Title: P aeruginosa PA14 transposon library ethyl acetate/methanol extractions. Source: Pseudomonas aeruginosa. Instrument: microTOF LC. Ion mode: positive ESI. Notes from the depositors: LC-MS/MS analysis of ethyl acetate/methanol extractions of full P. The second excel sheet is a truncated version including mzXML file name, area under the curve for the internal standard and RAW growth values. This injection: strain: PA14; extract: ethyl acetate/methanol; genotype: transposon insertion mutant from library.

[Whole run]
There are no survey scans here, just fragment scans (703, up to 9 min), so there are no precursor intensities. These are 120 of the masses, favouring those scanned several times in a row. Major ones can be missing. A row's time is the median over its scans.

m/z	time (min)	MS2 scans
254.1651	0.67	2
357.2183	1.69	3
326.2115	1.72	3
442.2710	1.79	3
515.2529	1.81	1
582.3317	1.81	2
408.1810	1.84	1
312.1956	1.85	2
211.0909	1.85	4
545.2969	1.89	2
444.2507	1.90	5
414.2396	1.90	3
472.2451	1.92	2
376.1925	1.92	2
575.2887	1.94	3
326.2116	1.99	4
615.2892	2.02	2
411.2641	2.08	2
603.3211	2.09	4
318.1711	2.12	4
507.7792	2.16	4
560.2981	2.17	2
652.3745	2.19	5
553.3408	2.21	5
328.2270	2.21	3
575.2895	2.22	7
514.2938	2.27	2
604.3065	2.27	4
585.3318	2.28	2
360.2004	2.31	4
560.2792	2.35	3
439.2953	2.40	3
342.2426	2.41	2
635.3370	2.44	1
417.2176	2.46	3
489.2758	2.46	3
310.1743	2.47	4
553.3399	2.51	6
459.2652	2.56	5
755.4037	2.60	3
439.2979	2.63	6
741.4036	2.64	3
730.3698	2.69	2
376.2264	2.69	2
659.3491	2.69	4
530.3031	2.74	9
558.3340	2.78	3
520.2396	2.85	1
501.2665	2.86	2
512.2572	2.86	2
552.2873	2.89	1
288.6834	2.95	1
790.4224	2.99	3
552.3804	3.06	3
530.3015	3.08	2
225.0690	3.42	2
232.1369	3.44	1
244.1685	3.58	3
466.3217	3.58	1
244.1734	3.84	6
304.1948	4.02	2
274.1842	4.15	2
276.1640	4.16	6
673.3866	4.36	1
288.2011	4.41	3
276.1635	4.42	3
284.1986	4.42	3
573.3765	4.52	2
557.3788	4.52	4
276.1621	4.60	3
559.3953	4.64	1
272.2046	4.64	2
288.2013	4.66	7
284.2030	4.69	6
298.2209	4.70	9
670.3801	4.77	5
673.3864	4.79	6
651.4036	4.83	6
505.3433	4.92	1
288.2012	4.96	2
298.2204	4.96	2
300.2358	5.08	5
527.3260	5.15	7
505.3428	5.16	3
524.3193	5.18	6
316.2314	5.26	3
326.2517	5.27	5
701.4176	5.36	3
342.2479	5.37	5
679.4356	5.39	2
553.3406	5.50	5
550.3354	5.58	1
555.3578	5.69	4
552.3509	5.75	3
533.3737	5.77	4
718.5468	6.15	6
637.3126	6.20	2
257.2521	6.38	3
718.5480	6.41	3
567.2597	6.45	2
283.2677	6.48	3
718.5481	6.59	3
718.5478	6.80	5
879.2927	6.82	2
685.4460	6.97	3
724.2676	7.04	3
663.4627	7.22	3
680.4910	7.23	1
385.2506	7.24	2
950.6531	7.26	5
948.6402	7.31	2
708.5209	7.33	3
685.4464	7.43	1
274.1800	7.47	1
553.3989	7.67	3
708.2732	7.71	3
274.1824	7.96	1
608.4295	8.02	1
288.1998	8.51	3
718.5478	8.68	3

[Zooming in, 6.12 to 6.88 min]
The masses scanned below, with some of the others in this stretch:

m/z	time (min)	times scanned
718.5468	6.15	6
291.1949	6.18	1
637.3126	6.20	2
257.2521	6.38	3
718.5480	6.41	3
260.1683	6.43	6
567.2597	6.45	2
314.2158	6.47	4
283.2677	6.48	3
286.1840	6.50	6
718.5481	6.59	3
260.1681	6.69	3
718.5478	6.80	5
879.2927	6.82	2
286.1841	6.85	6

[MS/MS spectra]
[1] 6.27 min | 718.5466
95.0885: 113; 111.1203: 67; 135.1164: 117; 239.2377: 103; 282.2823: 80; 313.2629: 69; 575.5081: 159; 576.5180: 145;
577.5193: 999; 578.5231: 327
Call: Ion formula probably C39H77NO8P+. A better scan would help confirm this. (p = 0.82).
Peak formulas, by exact mass: m/z 577.5193 C37H69O4+; m/z 575.5081 C37H67O4+; m/z 282.2823 C18H36NO+; m/z 239.2377 C16H31O+; m/z 135.1164 C10H15+

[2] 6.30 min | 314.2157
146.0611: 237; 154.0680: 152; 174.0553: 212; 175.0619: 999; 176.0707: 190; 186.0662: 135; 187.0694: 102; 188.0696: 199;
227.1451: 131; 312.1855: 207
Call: Ion formula probably C20H28NO2+. A better scan would help confirm this. (p = 0.55).
Ranked candidates for C20H27NO2 [M+H]+: 0.17 1-hydroxy-2-[(Z)-undec-4-enyl]quinolin-4-one, CCCCCCC=CCCCc1cc(=O)c2ccccc2n1O; 0.06 1-methoxy-3-methyl-2-[(E)-non-2-enyl]quinolin-4-one, CCCCCCC=CCc1c(C)c(=O)c2ccccc2n1OC; 0.03 2-((Z)-undec-4'-enyl)-4-hydroxyquinoline N-oxide, CCCCCCC=CCCCc1cc(O)c2ccccc2[n+]1[O-]; 0.74 something else
Peak formulas, by exact mass: m/z 227.1451 C16H19O+; m/z 188.0696 C11H10NO2+; m/z 176.0707 C10H10NO2+; m/z 174.0553 C10H8NO2+; m/z 146.0611 C9H8NO+

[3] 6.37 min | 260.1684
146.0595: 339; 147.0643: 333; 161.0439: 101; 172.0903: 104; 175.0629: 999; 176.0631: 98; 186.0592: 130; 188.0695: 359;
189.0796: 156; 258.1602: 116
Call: Reads as calcium adduct ion (CaC15H26N+). A better scan would help confirm this. (p = 0.69)

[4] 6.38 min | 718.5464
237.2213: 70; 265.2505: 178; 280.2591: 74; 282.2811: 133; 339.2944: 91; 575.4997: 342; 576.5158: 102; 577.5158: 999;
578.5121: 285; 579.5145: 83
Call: Ion C39H77NO8P+, likely [M+H]+ of C39H76NO8P; structure open. A better scan would help confirm this. (p = 0.76).
Peak formulas, by exact mass: m/z 577.5158 C37H69O4+; m/z 282.2811 C18H36NO+; m/z 265.2505 C18H33O+; m/z 237.2213 C16H29O+

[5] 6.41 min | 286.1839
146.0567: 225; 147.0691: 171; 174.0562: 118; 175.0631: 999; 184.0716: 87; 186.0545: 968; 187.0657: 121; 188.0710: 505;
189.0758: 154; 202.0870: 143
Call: Reads as calcium adduct ion (CaC15H29NNa+). (p = 0.79)

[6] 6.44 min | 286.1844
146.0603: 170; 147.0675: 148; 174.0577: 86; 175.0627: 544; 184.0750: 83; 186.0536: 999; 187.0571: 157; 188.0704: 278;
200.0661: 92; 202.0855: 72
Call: Reads as calcium adduct ion (CaC15H29NNa+). (p = 0.79)

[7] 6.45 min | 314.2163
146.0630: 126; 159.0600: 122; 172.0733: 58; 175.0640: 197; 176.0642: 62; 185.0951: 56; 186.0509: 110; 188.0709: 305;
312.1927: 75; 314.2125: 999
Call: Reads as metal adduct ion. A better scan would help confirm this. (p = 0.59)

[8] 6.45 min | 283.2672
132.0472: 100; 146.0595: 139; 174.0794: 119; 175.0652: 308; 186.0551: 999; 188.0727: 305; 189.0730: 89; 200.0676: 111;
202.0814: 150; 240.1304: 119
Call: Ion formula probably C18H35O2+. A better scan would help confirm this. Much of the strong signal is not assigned to this ion.

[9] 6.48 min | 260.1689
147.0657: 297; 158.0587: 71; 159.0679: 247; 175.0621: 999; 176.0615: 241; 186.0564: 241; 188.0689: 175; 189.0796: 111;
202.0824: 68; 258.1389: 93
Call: Ion C16H22NO2+, likely [M+H]+ of C16H21NO2; structure open. (p = 0.74).
Ranked candidates for C16H21NO2 [M+H]+: 0.24 2-heptyl-3-hydroxy-4(1H)-Quinolone, CCCCCCCc1nc2ccccc2c(O)c1O; 0.76 something else
Peak formulas, by exact mass: m/z 188.0689 C11H10NO2+; m/z 158.0587 C10H8NO+

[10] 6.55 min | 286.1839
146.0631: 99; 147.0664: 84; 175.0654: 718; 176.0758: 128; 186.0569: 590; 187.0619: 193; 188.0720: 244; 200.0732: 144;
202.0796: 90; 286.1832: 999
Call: Reads as calcium adduct ion (CaC15H29NNa+). (p = 0.79)

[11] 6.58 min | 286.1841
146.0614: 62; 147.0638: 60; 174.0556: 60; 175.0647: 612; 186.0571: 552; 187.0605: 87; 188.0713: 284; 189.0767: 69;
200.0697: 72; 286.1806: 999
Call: Reads as calcium adduct ion (CaC17H28N+). (p = 0.60)

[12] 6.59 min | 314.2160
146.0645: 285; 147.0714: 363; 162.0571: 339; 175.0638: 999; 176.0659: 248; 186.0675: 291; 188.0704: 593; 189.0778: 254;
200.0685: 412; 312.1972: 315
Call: Reads as metal adduct ion. (p = 0.77)

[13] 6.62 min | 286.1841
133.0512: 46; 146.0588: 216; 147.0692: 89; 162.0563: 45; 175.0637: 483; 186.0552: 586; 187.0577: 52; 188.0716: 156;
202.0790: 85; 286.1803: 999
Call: Reads as calcium adduct ion (CaC17H28N+). (p = 0.81)

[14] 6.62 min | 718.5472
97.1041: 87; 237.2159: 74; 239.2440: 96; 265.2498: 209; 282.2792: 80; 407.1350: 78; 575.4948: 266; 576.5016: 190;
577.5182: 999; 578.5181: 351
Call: Ion formula probably C39H77NO8P+. (p = 0.85). Likely class: Glycerophospholipids. A better scan would help confirm this.
Peak formulas, by exact mass: m/z 577.5182 C37H69O4+; m/z 576.5016 C36H66NO4+; m/z 282.2792 C18H36NO+; m/z 265.2498 C18H33O+

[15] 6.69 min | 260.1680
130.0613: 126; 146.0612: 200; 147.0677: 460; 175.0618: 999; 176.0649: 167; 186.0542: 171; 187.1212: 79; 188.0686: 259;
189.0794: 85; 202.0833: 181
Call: Ion C16H22NO2+, likely [M+H]+ of C16H21NO2; structure open. (p = 0.75).
Ranked candidates for C16H21NO2 [M+H]+: 0.24 2-heptyl-3-hydroxy-4(1H)-Quinolone, CCCCCCCc1nc2ccccc2c(O)c1O; 0.76 something else
Peak formulas, by exact mass: m/z 188.0686 C11H10NO2+; m/z 146.0612 C9H8NO+

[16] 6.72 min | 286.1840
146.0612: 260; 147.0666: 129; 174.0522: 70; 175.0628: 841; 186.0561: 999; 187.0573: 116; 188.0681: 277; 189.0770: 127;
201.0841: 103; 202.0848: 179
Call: Reads as calcium adduct ion (CaC15H29NNa+). (p = 0.79)

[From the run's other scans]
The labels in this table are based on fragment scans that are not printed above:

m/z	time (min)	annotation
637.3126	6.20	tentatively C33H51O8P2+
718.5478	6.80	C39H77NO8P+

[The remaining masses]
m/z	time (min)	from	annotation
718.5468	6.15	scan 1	tentatively C39H77NO8P+
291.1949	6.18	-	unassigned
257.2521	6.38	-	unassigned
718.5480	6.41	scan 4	probably C39H76NO8P [M+H]+
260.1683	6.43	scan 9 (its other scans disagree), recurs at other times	probably C16H21NO2 [M+H]+ (perhaps background, or a peak's tail)
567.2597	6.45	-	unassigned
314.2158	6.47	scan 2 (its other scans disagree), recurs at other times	tentatively C20H28NO2+ (perhaps background, or a peak's tail)
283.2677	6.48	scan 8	tentatively C18H35O2+ (the spectrum may be mixed)
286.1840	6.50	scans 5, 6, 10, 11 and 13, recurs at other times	probably a calcium adduct ion (perhaps background, or a peak's tail)
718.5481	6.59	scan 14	tentatively C39H77NO8P+
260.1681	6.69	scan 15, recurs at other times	probably C16H21NO2 [M+H]+ (perhaps background, or a peak's tail)
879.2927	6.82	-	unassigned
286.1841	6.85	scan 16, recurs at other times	probably a calcium adduct ion (perhaps background, or a peak's tail)